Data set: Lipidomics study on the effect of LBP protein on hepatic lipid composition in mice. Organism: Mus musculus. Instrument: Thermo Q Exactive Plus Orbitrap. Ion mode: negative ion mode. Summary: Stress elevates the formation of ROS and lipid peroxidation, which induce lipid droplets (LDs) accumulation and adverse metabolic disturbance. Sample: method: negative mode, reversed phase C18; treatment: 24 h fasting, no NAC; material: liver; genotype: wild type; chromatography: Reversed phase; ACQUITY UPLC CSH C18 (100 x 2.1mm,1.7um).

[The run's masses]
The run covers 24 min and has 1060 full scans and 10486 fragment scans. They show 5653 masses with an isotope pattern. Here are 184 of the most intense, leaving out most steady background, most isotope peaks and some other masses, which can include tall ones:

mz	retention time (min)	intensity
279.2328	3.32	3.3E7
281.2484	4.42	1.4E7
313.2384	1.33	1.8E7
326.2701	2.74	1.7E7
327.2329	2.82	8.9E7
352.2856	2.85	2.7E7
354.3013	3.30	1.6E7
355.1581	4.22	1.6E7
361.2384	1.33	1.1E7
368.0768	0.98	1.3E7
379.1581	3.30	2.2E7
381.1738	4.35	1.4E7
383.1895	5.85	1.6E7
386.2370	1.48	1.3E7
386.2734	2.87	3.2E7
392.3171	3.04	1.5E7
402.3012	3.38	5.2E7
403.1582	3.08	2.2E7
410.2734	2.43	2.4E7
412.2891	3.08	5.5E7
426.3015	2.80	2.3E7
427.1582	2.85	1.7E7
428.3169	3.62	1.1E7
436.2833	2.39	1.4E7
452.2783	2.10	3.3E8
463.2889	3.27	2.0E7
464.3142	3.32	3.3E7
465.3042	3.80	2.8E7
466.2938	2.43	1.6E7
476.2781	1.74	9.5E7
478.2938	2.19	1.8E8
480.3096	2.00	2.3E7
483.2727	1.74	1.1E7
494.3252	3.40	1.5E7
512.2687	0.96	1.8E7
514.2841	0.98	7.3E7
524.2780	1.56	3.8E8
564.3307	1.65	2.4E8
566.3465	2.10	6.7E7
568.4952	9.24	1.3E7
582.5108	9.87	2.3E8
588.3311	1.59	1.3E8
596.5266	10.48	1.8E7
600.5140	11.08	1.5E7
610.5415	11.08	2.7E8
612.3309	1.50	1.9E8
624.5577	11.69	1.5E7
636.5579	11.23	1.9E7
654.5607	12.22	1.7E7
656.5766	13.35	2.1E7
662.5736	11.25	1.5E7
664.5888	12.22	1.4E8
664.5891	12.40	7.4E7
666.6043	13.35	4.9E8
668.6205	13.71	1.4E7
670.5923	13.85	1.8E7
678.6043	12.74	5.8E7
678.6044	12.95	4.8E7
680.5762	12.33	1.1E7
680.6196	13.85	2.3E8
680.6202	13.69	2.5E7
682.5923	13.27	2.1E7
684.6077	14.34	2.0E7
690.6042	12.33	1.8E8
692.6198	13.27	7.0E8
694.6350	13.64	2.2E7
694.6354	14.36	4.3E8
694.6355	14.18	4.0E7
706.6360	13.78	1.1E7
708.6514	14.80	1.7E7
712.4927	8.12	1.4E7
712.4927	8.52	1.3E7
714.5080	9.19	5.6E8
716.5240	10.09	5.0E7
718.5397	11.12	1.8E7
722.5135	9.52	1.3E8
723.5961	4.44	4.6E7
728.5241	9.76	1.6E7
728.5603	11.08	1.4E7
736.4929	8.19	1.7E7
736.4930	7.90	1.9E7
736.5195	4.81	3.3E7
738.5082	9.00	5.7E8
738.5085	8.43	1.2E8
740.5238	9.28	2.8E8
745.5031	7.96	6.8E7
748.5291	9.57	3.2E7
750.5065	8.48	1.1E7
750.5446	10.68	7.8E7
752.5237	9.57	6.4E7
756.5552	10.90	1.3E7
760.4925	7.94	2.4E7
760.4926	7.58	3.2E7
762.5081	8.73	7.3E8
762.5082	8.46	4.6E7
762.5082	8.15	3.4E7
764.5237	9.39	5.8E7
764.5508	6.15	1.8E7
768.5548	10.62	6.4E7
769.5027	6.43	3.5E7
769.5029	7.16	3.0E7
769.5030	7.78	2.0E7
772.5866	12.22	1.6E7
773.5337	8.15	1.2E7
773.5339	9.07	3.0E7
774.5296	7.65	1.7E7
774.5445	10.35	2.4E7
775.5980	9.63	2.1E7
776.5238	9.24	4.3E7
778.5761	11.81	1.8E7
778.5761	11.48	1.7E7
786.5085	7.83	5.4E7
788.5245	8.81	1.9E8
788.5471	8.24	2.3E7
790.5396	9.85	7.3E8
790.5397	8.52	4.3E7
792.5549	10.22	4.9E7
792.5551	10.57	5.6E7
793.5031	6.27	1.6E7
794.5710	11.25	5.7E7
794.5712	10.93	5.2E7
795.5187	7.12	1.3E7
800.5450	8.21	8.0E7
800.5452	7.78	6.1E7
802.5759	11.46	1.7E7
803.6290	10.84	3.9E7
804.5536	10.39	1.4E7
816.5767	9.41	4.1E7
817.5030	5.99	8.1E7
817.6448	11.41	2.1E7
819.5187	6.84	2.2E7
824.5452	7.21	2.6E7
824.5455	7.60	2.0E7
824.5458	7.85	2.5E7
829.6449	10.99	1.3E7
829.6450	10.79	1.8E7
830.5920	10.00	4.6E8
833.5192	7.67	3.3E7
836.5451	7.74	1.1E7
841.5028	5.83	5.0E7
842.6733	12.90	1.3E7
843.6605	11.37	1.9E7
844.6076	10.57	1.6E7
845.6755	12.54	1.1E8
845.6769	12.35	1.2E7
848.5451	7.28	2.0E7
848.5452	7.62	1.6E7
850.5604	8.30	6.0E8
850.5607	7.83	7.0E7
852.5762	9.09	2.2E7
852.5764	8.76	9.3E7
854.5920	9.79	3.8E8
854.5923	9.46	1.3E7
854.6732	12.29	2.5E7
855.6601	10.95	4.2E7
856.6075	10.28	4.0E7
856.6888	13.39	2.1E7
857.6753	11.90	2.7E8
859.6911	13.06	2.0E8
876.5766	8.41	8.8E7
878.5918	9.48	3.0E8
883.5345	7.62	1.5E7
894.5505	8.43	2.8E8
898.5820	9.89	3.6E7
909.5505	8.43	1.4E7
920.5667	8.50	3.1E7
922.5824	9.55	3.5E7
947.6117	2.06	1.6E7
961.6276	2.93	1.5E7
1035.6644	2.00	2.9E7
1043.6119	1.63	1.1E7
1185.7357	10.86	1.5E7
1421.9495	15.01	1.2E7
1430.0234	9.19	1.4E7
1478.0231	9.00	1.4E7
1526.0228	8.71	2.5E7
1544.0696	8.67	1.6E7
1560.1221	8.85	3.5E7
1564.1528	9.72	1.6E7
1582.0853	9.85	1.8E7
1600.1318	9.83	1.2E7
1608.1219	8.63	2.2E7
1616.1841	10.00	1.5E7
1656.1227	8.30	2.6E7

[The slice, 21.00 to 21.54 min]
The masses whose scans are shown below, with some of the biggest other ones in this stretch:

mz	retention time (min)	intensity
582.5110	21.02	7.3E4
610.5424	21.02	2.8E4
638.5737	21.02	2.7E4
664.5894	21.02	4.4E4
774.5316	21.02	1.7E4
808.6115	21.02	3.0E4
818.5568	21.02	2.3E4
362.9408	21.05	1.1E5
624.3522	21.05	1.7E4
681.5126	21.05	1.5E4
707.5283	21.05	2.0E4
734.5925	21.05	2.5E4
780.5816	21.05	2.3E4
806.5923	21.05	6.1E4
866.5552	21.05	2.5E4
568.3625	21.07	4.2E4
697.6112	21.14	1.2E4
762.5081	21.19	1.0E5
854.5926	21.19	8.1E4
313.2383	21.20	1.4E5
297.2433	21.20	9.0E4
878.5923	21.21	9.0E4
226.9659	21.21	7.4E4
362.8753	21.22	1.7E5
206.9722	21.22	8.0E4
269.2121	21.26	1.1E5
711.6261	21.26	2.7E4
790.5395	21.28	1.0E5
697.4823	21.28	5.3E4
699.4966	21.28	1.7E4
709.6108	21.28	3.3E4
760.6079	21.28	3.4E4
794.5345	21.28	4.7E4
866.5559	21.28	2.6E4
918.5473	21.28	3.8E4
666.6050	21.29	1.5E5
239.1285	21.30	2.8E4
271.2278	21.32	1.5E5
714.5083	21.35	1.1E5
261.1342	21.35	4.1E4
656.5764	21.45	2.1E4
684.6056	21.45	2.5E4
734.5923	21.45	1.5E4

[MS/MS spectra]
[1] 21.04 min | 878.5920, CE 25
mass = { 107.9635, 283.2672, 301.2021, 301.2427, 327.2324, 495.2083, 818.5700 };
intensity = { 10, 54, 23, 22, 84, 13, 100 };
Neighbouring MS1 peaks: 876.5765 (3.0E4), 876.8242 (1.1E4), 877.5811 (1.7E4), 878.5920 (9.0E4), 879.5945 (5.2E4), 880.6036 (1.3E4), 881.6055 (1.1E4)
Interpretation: [M+HCOO]- of PC 40:6, C48H84NO8P.
Peak assignments: 818.5700: C47H81NO8P- (loss of C2H4O2) | 327.2324: C22H31O2- | 301.2021: C16H29O5-

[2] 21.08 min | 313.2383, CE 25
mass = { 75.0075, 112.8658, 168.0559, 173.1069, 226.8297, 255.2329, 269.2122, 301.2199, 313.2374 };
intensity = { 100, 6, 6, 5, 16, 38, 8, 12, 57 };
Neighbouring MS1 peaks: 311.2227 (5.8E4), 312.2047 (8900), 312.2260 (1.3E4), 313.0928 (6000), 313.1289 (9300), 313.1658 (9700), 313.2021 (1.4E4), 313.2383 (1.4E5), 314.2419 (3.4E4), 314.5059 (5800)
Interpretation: Likely formula C18H34O4 ([M-H]-, ion C18H33O4-).

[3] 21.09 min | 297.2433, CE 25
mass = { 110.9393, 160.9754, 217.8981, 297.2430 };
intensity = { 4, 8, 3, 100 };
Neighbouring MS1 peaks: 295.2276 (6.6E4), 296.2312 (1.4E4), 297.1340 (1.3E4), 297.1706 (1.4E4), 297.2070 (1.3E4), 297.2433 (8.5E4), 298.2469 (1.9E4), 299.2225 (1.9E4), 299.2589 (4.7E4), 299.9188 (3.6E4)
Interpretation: Ion formula C18H33O3-; adduct and structure open. A better scan would help confirm this.

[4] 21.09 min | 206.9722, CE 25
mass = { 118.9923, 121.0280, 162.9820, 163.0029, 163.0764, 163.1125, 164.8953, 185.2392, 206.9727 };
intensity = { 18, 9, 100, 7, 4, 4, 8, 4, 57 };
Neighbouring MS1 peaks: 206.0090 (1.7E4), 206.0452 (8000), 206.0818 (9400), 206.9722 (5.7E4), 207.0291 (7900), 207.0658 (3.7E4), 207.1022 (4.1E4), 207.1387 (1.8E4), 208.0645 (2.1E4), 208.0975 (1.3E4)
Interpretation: Likely inorganic or metal-containing ion. A better scan would help confirm this. The spectrum may be mixed.

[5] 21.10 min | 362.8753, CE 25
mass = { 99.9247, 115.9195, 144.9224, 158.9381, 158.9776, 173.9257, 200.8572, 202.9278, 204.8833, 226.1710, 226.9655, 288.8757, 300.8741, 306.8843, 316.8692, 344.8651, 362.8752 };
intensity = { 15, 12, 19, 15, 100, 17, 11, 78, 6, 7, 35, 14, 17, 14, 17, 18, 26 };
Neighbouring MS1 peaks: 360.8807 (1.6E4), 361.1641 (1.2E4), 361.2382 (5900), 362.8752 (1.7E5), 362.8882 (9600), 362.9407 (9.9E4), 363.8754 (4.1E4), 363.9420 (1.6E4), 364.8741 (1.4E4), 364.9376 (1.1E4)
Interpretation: Likely inorganic or metal-containing ion.

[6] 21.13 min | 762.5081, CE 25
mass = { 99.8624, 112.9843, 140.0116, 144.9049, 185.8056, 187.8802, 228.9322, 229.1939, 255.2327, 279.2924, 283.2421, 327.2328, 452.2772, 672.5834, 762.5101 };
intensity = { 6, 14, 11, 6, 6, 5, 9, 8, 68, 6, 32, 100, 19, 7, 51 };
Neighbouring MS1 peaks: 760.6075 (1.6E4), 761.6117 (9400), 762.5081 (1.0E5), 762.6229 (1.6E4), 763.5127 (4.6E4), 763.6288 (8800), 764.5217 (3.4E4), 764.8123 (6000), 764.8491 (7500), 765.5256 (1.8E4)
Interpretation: Level 3: PE 16:0_22:6 | C43H74NO8P | [M-H]-.
Peak assignments: 762.5101: precursor | 452.2772: C21H43NO7P- | 327.2328: C22H31O2- | 283.2421: C21H31- | 255.2327: C16H31O2- | 140.0116: C2H7NO4P-

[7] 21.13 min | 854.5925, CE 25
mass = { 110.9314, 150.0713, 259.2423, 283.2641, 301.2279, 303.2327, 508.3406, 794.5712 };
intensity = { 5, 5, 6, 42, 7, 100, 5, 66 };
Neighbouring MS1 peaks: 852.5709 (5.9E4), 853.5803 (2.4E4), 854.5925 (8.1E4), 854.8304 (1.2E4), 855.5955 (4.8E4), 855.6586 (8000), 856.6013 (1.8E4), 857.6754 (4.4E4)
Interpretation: Lipid: PC 18:0_20:4 (C46H84NO8P, [M+HCOO]-).
Peak assignments: 794.5712: C45H81NO8P- (loss of C2H4O2) | 508.3406: C25H51NO7P- | 303.2327: C20H31O2- | 283.2641: C18H35O2- | 259.2423: C19H31-

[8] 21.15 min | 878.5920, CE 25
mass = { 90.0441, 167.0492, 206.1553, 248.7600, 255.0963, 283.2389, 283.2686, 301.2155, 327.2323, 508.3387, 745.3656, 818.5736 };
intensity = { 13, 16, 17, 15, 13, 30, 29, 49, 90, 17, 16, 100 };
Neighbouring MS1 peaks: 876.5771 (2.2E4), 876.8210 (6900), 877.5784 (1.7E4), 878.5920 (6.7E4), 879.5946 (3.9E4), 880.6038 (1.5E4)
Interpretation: Ion formula C49H85NO10P-; adduct and structure open. A better scan would help confirm this.

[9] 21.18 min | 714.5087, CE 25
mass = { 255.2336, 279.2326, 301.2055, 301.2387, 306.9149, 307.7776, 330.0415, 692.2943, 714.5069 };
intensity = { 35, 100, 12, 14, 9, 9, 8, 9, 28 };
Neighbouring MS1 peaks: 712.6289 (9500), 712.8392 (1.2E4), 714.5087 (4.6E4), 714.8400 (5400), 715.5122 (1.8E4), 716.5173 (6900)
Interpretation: Likely formula C39H74NO8P ([M-H]-, ion C39H73NO8P-). Likely class: Glycerophospholipids.
Peak assignments: 714.5069: precursor | 301.2387: C17H33O4- | 279.2326: C18H31O2- | 255.2336: C16H31O2-

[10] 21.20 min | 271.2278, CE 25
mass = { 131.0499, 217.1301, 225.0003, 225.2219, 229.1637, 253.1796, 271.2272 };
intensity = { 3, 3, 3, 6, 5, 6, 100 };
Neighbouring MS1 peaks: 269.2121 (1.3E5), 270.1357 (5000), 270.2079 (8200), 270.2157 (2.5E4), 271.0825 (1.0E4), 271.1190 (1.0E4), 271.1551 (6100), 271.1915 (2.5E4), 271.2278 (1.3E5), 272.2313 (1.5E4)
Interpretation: Best ion formula, uncertain: C16H31O3-.

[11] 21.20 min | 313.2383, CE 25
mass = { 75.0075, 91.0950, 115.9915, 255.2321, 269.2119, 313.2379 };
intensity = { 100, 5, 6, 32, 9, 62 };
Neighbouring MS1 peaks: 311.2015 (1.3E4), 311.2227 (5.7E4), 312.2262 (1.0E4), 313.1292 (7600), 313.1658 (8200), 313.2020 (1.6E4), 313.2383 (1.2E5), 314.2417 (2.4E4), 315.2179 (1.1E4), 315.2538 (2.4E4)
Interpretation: Likely formula C18H34O4 ([M-H]-, ion C18H33O4-).

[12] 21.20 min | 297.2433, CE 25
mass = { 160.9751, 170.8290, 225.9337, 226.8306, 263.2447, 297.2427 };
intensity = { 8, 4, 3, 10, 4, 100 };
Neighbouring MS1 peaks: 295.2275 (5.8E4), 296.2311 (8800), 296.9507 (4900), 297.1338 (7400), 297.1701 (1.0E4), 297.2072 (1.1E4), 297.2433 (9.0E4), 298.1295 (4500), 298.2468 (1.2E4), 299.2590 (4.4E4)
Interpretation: Best ion formula, uncertain: C18H33O3-. A better scan would help confirm this.

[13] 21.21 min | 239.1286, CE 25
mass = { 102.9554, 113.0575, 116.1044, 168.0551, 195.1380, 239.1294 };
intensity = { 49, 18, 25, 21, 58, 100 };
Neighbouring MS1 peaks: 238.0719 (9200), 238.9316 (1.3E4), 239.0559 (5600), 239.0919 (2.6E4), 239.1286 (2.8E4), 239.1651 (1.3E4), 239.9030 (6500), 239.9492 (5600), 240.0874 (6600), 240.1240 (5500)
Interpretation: Best ion formula, uncertain: C13H19O4-. A better scan would help confirm this. The spectrum may be mixed.

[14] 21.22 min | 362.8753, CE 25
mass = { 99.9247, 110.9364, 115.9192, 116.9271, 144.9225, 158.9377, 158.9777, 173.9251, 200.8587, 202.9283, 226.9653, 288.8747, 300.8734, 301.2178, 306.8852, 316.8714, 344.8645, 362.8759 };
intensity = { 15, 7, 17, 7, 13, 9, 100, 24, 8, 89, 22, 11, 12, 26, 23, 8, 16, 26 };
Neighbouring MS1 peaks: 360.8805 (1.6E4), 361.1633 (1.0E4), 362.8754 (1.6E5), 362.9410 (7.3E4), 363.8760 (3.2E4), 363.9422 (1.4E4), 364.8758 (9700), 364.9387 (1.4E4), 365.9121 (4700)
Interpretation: Likely inorganic or metal-containing ion.

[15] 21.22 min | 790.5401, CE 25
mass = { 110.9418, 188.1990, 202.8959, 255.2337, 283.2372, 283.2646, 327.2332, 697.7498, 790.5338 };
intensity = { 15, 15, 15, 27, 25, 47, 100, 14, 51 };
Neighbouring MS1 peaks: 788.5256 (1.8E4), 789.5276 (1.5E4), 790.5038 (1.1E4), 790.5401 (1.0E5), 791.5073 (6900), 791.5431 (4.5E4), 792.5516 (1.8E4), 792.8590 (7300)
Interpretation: A weak lead: PE 40:6, C45H78NO8P, [M-H]-.
Peak assignments: 790.5338: precursor | 327.2332: C22H31O2- | 283.2646: C18H35O2-

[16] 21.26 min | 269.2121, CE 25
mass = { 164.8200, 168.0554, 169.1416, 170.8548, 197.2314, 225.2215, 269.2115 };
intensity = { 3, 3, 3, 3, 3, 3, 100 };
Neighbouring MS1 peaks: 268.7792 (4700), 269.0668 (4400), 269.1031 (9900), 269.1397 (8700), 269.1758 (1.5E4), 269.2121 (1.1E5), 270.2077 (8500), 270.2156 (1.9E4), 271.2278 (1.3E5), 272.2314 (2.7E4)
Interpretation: Best ion formula, uncertain: C16H29O3-. A better scan would help confirm this.

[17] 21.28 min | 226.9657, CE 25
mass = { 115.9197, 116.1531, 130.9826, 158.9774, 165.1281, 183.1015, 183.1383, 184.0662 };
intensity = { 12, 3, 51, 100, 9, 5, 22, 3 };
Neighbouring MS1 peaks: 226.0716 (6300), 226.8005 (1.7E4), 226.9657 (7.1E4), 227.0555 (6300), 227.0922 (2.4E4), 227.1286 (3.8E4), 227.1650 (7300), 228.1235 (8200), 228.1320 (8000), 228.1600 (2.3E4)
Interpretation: Likely inorganic or metal-containing ion. The spectrum may be mixed.

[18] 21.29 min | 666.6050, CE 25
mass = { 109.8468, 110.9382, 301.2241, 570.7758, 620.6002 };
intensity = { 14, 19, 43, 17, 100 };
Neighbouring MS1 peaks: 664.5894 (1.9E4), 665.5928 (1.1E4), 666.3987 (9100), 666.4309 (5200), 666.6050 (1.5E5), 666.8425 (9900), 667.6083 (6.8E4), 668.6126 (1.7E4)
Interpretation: Ion formula C41H80NO5-; adduct and structure open.

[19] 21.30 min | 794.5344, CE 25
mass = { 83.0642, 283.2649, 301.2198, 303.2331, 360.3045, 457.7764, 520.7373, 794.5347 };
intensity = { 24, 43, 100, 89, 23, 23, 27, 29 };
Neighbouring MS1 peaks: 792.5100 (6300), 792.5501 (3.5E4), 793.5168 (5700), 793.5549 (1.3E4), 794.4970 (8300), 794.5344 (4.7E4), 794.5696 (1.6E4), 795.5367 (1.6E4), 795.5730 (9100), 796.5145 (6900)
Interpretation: Best ion formula, uncertain: C44H77NO9P-.

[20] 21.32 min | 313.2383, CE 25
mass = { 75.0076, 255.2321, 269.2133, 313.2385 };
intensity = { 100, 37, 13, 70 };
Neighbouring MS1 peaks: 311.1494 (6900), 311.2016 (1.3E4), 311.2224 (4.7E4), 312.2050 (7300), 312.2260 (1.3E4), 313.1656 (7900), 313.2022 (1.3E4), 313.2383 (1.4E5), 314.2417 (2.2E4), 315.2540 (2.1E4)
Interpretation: Likely formula C18H34O4 ([M-H]-, ion C18H33O4-).

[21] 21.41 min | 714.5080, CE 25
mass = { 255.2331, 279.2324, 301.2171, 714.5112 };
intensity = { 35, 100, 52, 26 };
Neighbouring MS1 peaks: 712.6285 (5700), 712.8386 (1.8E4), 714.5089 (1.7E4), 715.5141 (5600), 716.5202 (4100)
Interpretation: Likely formula C39H74NO8P ([M-H]-, ion C39H73NO8P-). Likely class: Glycerophospholipids.
Peak assignments: 714.5112: precursor | 301.2171: C20H29O2- | 279.2324: C18H31O2- | 255.2331: C16H31O2-

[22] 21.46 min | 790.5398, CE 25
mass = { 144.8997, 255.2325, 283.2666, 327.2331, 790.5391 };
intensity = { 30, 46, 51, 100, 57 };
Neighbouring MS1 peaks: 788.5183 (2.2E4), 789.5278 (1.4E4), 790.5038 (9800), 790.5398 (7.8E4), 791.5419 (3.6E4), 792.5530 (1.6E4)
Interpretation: Likely formula C45H78NO8P ([M-H]-, ion C45H77NO8P-). Likely class: Glycerophospholipids.
Structure candidates for C45H78NO8P [M-H]-, most likely first: PE-NMe2(22:6(4Z,7Z,10Z,13Z,16Z,19Z)/16:0), CCC=CCC=CCC=CCC=CCC=CCC=CCCC(=O)OCC(COP(=O)(O)OCCN(C)C)OC(=O)CCCCCCCCCCCCCCC (24%) | PE-NMe2(16:0/22:6(4Z,7Z,10Z,13Z,16Z,19Z)), CCC=CCC=CCC=CCC=CCC=CCC=CCCC(=O)OC(COC(=O)CCCCCCCCCCCCCCC)COP(=O)(O)OCCN(C)C (9%) | CCC=CCC=CCC=CCC=CCC=CCC=CCCCCC(=O)NCCOP(=O)(O)OCC(O)COC(=O)CCCCCCCCCCCCCCC (4%) | none of these (63%)
Peak assignments: 790.5391: precursor | 327.2331: C22H31O2- | 255.2325: C16H31O2-

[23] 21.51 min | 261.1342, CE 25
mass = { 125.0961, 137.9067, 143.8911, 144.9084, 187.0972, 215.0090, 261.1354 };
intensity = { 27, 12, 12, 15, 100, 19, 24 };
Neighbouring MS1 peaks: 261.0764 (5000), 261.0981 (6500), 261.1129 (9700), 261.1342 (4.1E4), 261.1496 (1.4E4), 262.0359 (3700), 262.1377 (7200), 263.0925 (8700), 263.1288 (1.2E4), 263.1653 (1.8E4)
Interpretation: Best ion formula, uncertain: C12H21O6-.
Peak assignments: 261.1354: precursor | 187.0972: C9H15O4- (loss of C3H6O2) | 125.0961: C8H13O-

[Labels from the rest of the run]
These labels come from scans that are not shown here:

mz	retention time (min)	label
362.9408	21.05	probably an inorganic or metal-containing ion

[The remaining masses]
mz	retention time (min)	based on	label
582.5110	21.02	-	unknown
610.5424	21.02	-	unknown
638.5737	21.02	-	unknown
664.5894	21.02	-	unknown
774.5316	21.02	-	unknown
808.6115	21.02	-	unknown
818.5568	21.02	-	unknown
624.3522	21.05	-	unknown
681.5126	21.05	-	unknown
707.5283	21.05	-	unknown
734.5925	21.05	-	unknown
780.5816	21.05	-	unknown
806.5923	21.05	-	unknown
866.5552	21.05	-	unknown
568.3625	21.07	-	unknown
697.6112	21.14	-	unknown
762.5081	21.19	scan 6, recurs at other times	PE 16:0_22:6, C43H74NO8P [M-H]- (perhaps background, or a peak's tail)
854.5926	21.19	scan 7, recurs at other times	PC 18:0_20:4, C46H84NO8P [M+HCOO]- (perhaps background, or a peak's tail)
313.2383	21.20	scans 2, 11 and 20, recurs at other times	probably C18H34O4 [M-H]- (perhaps background, or a peak's tail)
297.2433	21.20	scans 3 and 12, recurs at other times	probably C18H33O3- (perhaps background, or a peak's tail)
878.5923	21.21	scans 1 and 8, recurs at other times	PC 40:6, C48H84NO8P [M+HCOO]- (perhaps background, or a peak's tail)
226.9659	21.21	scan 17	probably an inorganic or metal-containing ion
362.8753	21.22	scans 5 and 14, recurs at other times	probably an inorganic or metal-containing ion (perhaps background, or a peak's tail)
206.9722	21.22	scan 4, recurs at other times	probably an inorganic or metal-containing ion (perhaps background, or a peak's tail)
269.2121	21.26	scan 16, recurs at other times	tentatively C16H29O3- (perhaps background, or a peak's tail)
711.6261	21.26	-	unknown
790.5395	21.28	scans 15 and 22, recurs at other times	tentatively PE 40:6, C45H78NO8P [M-H]- (perhaps background, or a peak's tail)
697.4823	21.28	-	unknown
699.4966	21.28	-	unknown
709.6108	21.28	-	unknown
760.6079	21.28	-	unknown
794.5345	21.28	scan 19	tentatively C44H77NO9P-
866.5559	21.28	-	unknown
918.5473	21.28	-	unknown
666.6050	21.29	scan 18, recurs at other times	probably C41H80NO5- (perhaps background, or a peak's tail)
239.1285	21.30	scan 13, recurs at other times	tentatively C13H19O4- (the spectrum may be mixed) (perhaps background, or a peak's tail)
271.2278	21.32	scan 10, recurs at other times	tentatively C16H31O3- (perhaps background, or a peak's tail)
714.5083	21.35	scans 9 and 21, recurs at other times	probably C39H74NO8P [M-H]- (perhaps background, or a peak's tail)
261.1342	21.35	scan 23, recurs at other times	tentatively C12H21O6- (perhaps background, or a peak's tail)
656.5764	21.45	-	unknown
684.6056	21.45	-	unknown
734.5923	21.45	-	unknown